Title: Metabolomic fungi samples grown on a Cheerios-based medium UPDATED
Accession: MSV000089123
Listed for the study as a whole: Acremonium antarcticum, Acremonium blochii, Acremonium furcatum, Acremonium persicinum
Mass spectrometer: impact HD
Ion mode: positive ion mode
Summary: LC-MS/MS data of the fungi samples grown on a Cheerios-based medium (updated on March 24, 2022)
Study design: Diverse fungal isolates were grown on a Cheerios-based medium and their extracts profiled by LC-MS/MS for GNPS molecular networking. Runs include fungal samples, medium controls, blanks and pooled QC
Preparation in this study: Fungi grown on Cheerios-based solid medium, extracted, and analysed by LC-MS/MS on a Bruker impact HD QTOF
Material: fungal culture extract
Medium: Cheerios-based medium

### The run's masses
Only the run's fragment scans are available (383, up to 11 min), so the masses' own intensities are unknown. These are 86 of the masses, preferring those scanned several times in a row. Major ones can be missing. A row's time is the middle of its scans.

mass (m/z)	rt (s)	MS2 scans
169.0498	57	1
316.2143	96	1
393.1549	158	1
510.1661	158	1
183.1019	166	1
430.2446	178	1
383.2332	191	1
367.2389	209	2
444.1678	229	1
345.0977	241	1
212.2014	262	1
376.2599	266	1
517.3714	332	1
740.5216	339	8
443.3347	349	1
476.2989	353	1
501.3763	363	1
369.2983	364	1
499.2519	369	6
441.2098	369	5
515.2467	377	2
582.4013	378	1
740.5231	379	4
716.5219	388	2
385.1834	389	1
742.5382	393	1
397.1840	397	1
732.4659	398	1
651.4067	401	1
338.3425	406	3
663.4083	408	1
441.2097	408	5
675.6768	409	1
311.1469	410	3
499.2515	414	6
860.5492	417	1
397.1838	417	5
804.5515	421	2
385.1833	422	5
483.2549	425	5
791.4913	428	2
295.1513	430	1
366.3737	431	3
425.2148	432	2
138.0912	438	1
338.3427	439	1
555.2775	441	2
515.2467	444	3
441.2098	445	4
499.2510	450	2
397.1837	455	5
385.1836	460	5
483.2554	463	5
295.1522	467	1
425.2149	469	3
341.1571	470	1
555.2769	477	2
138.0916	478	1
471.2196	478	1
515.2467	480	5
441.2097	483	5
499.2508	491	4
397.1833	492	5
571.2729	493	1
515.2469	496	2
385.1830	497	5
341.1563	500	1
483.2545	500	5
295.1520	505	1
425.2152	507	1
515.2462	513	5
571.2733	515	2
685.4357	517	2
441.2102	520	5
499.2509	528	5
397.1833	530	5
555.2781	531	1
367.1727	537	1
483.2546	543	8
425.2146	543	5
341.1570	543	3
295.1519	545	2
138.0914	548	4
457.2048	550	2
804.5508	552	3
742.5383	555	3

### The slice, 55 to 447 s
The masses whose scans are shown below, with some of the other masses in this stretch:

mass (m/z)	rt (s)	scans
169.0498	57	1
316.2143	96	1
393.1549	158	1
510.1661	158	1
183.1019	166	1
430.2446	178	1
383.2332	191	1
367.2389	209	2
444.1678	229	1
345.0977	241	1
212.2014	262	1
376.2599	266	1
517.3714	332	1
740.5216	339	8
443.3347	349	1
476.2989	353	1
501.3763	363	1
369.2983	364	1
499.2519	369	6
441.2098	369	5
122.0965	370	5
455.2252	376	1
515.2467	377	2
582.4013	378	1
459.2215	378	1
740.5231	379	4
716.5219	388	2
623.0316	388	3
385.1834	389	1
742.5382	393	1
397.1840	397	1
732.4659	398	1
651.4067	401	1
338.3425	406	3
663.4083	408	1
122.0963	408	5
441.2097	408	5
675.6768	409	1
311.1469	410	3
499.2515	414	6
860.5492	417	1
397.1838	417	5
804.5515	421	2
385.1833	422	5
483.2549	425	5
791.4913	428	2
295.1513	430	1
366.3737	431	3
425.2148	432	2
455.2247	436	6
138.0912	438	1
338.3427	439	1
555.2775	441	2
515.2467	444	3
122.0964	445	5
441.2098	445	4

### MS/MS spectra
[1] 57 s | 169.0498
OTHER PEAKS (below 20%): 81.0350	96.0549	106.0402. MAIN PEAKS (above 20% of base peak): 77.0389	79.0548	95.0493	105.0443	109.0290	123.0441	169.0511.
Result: Ion formula C8H9O4+; adduct and structure open. (p = 1.00).
Annotated peaks:
77.0389 C6H5+ (loss of C2H4O4)
79.0548 C6H7+ (loss of C2H2O4)
95.0493 C6H7O+ (loss of C2H2O3)
106.0402 C7H6O+•
109.0290 C6H5O2+ (loss of C2H4O2)
169.0511 C8H9O4+ (precursor)

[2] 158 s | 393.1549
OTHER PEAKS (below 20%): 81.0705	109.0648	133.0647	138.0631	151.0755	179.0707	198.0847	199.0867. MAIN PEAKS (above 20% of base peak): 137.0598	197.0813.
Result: Ion formula C20H25O8+; adduct and structure open. (p = 0.99).
Annotated peaks:
109.0648 C7H9O+

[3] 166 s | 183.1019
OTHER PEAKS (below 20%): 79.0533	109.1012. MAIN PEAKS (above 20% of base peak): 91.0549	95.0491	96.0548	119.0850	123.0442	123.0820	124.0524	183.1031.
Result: Neutral losses: CH2O2 + H2O to 119.0850, C2H2O3 to 109.1012. Fragments with one fitting formula: 119.0850 C9H11+, 109.1012 C8H13+, 91.0549 C7H7+. Commonly read as 91.0549 (benzyl or tropylium), though other structures fit.

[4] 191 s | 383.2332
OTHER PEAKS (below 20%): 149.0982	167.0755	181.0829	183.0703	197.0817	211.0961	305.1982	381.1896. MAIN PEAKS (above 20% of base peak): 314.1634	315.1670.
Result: Likely formula C23H30N2O3 ([M+H]+, ion C23H31N2O3+). A better scan would help confirm this. (p = 0.81).
Possible structures for C23H30N2O3 [M+H]+ (probability):
C=CC(C)(C)c1[nH]c2cccc3c2c1CC1N(C)CC(C)C(OC(C)=O)C31O (in silico): 0.14
none of these: 0.86

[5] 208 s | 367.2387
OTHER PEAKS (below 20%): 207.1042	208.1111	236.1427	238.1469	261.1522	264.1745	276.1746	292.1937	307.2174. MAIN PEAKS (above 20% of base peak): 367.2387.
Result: Neutral formula C23H30N2O2 ([M+H]+); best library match Fumigaclavine C, SMILES C=CC(C)(C)c1[nH]c2cccc3c2c1CC1C3C(OC(C)=O)C(C)CN1C. Class: Alkaloids and derivatives > Ergoline and derivatives.
Annotated peaks:
207.1042 C15H13N+•
208.1111 C15H14N+
236.1427 C17H18N+
238.1469 C16H18N2+•
261.1522 C19H19N+•
264.1745 C19H22N+
276.1746 C20H22N+ (loss of C3H9NO2)
292.1937 C20H24N2+•
307.2174 C21H27N2+ (loss of C2H4O2)
367.2387 C23H31N2O2+ (precursor)

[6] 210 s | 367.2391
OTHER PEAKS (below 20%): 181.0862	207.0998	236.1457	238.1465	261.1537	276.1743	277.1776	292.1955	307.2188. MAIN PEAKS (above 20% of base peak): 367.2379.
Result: Ion formula C23H31N2O2+; adduct and structure open.

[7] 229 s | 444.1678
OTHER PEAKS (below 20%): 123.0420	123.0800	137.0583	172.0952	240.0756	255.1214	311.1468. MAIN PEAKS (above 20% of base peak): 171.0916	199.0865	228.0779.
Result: Tentatively BRD-K35234321-001-01-9, CC1C(=O)N2c3ccccc3C3(O)CC4C(=O)NC(C)(c5nc6ccccc6c(=O)n54)N1C23 (C24H21N5O4, [M+H]+). (p = 0.51). Likely class: Diazanaphthalenes.
Possible structures for C24H21N5O4 [M+H]+ (probability):
BRD-K35234321-001-01-9, CC1C(=O)N2c3ccccc3C3(O)CC4C(=O)NC(C)(c5nc6ccccc6c(=O)n54)N1C23: 0.51
CC1NC2N(C1=O)c1ccccc1C21CC2c3nc4ccccc4c(=O)n3C(O1)C(=O)N2C: 0.04
Fumiquinazoline, CC1NC2N(C1=O)c1ccccc1C21CC2C(=O)NC(C)(O1)c1nc3ccccc3c(=O)n12: 0.03
none of these: 0.42
Annotated peaks:
171.0916 C11H11N2+
199.0865 C12H11N2O+
240.0756 C13H10N3O2+

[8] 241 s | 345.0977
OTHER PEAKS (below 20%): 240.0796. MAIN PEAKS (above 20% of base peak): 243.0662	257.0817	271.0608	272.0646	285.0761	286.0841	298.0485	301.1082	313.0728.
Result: Neutral formula C18H16O7 ([M+H]+); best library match Trypacidin, SMILES COC(=O)C1=CC(=O)C=C(OC)C12Oc1cc(C)cc(OC)c1C2=O. Compound class: Benzofurans.
Annotated peaks:
243.0662 C14H11O4+
257.0817 C15H13O4+ (loss of C3H4O3)
271.0608 C15H11O5+ (loss of C3H6O2)
285.0761 C16H13O5+ (loss of C2H4O2)
286.0841 C16H14O5+•
298.0485 C16H10O6+•
301.1082 C17H17O5+ (loss of CO2)

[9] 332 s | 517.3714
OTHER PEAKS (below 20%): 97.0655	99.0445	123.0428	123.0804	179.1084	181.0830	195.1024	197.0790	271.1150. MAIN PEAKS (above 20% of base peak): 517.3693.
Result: Fragments with one fitting formula: 99.0445 C5H7O2+, 97.0655 C6H9O+.

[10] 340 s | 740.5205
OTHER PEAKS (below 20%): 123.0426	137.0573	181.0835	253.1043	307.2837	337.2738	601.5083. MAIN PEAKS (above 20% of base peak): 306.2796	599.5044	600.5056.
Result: phosphatidylethanolamine; PE 36:4; C41H74NO8P; [M+H]+.
Annotated peaks:
306.2796 C20H36NO+
337.2738 C21H37O3+
599.5044 C39H67O4+

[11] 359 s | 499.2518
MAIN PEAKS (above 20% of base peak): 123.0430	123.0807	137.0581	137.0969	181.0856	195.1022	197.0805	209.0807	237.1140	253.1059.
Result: Fragments with one fitting formula: 137.0969 C9H13O+.

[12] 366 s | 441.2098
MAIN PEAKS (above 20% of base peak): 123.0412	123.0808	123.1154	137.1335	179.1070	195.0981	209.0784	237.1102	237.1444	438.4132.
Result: Ion formula probably C20H34NaO9+. A better scan would help confirm this. (p = 0.75).
Annotated peaks:
123.1154 C9H15+
179.1070 C11H15O2+
237.1444 C12H22NaO3+

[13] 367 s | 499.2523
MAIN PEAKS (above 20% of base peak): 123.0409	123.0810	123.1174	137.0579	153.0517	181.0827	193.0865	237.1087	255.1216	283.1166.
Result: Fragments with one fitting formula: 123.1174 C9H15+. Ranked ion formulas (unconfirmed): C23H40NaO10+ 0.15.

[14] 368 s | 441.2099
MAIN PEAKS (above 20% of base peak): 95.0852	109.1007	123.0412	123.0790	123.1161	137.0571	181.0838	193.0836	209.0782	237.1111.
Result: Fragments with one fitting formula: 123.1161 C9H15+, 109.1007 C8H13+, 95.0852 C7H11+. Ranked ion formulas (unconfirmed): C20H34NaO9+ 0.16.

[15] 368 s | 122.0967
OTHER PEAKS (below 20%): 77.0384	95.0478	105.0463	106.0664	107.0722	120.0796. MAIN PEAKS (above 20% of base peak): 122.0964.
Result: Likely formula C8H11N ([M+H]+, ion C8H12N+).

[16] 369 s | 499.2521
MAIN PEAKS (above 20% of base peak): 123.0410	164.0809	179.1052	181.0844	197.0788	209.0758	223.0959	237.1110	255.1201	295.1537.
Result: Unassigned.

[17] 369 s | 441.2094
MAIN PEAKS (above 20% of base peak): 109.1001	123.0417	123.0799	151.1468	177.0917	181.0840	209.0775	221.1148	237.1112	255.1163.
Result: Ion formula probably C20H34NaO9+. A better scan would help confirm this. (p = 0.64).
Annotated peaks:
109.1001 C8H13+
151.1468 C11H19+
177.0917 C11H13O2+
221.1148 C11H18NaO3+

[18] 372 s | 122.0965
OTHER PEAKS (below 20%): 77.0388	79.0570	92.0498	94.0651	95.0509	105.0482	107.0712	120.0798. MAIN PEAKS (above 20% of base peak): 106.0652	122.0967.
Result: Likely formula C8H11N ([M+H]+, ion C8H12N+).

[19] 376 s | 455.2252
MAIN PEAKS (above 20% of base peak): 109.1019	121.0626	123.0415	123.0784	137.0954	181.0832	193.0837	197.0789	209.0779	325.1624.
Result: Fragments with one fitting formula: 109.1019 C8H13+. Ranked ion formulas (unconfirmed): C21H36NaO9+ 0.14.

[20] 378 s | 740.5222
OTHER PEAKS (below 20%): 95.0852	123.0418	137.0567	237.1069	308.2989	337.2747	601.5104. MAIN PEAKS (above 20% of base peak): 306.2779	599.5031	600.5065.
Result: Lipid: PE 36:4 (C41H74NO8P, [M+H]+). Only the total of carbons and double bonds is known.
Annotated peaks:
95.0852 C7H11+
306.2779 C20H36NO+
337.2747 C21H37O3+
599.5031 C39H67O4+

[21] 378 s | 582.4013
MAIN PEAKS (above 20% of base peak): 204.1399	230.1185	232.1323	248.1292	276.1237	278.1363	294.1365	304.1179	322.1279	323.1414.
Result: No confident match or formula.

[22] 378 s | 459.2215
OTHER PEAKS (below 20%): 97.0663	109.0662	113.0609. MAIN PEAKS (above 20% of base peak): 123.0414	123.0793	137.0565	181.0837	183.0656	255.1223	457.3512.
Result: Ion formula probably C20H36NaO10+. Another ion of the same compound would help confirm this. (p = 0.69)

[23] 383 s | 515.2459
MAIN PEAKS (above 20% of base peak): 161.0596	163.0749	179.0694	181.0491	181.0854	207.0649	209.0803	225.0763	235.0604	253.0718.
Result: Ion formula probably C21H35N6O9+. The call may need more than this one scan. (p = 0.69).
Annotated peaks:
161.0596 C10H9O2+
163.0749 C10H11O2+

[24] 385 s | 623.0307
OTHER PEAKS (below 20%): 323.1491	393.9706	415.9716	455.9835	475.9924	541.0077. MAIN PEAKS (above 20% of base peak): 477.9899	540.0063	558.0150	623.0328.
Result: Unassigned.

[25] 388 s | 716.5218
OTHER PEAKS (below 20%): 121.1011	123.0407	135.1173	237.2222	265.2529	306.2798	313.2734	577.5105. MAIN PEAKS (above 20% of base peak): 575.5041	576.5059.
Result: PE 34:2, C39H74NO8P, [M+H]+; phosphatidylethanolamine by its class-specific fragments.
Annotated peaks:
237.2222 C16H29O+
306.2798 C20H36NO+
575.5041 C37H67O4+

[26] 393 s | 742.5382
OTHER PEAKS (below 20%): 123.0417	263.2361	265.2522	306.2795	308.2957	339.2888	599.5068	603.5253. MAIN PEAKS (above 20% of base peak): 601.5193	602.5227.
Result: PE 36:3, C41H76NO8P, [M+H]+; phosphatidylethanolamine by its class-specific fragments.
Annotated peaks:
263.2361 C18H31O+
265.2522 C18H33O+
306.2795 C20H36NO+
308.2957 C20H38NO+
601.5193 C39H69O4+

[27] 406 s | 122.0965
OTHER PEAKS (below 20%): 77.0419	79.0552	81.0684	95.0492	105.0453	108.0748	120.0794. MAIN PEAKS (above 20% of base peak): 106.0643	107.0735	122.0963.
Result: Likely formula C8H11N ([M+H]+, ion C8H12N+). (p = 1.00). Likely class: Pyridines and derivatives.
Possible structures for C8H11N [M+H]+ (probability):
2,4,6-Trimethylpyridine, Cc1cc(C)nc(C)c1: 0.38
2,3,6-trimethylpyridine, Cc1ccc(C)c(C)n1: 0.04
none of these: 0.58
Annotated peaks:
79.0552 C6H7+ (loss of C2H5N)
106.0643 C7H8N+ (loss of CH4)
107.0735 C7H9N+•
122.0963 C8H12N+ (precursor)

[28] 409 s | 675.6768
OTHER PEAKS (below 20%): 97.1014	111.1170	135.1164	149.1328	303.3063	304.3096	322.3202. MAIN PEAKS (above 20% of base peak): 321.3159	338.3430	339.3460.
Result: Ion formula C44H87N2O2+; adduct and structure open. (p = 0.99). Likely class: Fatty Acyls.
Annotated peaks:
97.1014 C7H13+
111.1170 C8H15+
135.1164 C10H15+
149.1328 C11H17+
303.3063 C22H39+
321.3159 C22H41O+
338.3430 C22H44NO+

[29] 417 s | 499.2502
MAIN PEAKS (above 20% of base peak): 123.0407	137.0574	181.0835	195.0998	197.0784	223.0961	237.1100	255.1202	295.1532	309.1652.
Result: Ion formula probably C23H40NaO10+. (p = 0.52).
Annotated peaks:
223.0961 C12H15O4+
309.1652 C15H26NaO5+

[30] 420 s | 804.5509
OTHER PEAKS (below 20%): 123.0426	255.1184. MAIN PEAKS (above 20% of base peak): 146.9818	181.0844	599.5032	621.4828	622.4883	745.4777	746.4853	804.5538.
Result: Likely formula C44H80NO8P ([M+Na]+, ion C44H80NNaO8P+). (p = 0.75). Likely class: Glycerophospholipids.
Annotated peaks:
146.9818 C2H5NaO4P+
745.4777 C41H71NaO8P+ (loss of C3H9N)
746.4853 C41H72NaO8P+•
804.5538 C44H80NNaO8P+ (precursor)

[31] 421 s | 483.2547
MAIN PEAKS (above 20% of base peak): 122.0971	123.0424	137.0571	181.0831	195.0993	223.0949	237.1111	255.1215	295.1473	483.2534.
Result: Fragments with one fitting formula: 122.0971 C8H12N+.

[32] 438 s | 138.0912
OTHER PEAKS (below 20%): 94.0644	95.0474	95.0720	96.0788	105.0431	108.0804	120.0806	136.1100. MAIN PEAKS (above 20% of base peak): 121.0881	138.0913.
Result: Likely formula C8H11NO ([M+H]+, ion C8H12NO+). (p = 0.90).
Annotated peaks:
94.0644 C6H8N+ (loss of C2H4O)
108.0804 C7H10N+ (loss of CH2O)
120.0806 C8H10N+ (loss of H2O)
121.0881 C8H11N+•
138.0913 C8H12NO+ (precursor)

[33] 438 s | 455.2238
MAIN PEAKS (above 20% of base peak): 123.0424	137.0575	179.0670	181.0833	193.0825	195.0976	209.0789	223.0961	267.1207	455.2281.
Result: Ion formula probably C21H36NaO9+. A better scan would help confirm this. (p = 0.80).
Annotated peaks:
223.0961 C12H15O4+
455.2281 C21H36NaO9+ (precursor)

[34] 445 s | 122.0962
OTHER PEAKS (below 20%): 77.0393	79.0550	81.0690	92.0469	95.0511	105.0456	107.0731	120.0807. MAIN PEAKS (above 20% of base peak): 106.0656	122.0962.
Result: Level 3: related to the [M+H]+ ion of 3,5-Dimethylpyridine, Cc1cncc(C)c1, with +CH2 (+14.0157 Da). Ion C8H12N+, neutral C8H11N. Reads as one more CH2 (methylated form or homolog). The formula is firmer than the structure.
Annotated peaks:
77.0393 C6H5+ (loss of C2H7N)
79.0550 C6H7+ (loss of C2H5N)
81.0690 C6H9+ (loss of C2H3N)
106.0656 C7H8N+ (loss of CH4)
107.0731 C7H9N+•
122.0962 C8H12N+ (precursor)

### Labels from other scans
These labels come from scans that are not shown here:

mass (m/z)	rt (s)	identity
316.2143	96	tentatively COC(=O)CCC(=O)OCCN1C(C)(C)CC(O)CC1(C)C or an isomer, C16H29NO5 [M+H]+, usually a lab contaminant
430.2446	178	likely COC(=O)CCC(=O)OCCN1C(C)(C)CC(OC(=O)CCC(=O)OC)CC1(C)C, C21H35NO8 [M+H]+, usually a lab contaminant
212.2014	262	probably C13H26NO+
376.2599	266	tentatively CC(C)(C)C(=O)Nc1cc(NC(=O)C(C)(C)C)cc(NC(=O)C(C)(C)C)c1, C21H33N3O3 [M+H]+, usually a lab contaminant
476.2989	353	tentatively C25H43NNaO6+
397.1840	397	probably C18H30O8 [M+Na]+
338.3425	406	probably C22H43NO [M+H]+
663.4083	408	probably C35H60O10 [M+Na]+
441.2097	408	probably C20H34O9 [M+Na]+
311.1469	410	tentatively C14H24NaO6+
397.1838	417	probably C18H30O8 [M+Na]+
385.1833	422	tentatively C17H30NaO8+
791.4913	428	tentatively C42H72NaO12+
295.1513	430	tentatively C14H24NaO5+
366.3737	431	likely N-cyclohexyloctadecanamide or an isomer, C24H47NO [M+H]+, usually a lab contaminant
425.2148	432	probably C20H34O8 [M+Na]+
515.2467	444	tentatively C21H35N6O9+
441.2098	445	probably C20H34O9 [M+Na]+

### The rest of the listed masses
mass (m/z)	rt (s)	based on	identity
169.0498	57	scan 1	C8H9O4+
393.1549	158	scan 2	C20H25O8+
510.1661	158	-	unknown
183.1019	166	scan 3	unknown
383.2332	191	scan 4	probably C23H30N2O3 [M+H]+
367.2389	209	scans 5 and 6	putatively Fumigaclavine C, C23H30N2O2 [M+H]+
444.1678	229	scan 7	tentatively BRD-K35234321-001-01-9, C24H21N5O4 [M+H]+
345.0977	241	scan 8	putatively Trypacidin, C18H16O7 [M+H]+
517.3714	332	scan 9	unknown
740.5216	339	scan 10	PE 36:4, C41H74NO8P [M+H]+
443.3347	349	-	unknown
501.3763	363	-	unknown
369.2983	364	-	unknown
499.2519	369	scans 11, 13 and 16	unknown
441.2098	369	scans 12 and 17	tentatively C20H34NaO9+
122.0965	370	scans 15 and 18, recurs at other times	probably C8H11N [M+H]+ (perhaps background, or a peak's tail)
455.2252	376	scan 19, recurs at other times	unknown (perhaps background, or a peak's tail)
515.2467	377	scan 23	tentatively C21H35N6O9+
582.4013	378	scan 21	unknown
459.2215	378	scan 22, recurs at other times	tentatively C20H36NaO10+ (perhaps background, or a peak's tail)
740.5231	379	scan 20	PE 36:4, C41H74NO8P [M+H]+
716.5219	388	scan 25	PE 34:2, C39H74NO8P [M+H]+
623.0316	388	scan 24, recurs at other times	unknown (perhaps background, or a peak's tail)
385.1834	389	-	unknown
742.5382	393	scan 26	PE 36:3, C41H76NO8P [M+H]+
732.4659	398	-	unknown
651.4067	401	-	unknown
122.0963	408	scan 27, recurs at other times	probably C8H11N [M+H]+ (perhaps background, or a peak's tail)
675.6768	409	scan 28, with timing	probably [2M+H]+ of the molecule that gives 338.3425 (C22H43NO)
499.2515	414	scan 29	tentatively C23H40NaO10+
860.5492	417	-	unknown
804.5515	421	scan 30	probably C44H80NO8P [M+Na]+
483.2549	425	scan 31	unknown
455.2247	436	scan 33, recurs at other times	tentatively C21H36NaO9+ (perhaps background, or a peak's tail)
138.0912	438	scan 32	probably C8H11NO [M+H]+
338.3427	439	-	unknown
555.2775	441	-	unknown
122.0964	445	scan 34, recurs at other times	probably C8H11N [M+H]+ (perhaps background, or a peak's tail)

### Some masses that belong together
- At 406 s, 2 masses probably come from one molecule, C22H43NO: 338.3425 [M+H]+ and 675.6768 [2M+H]+.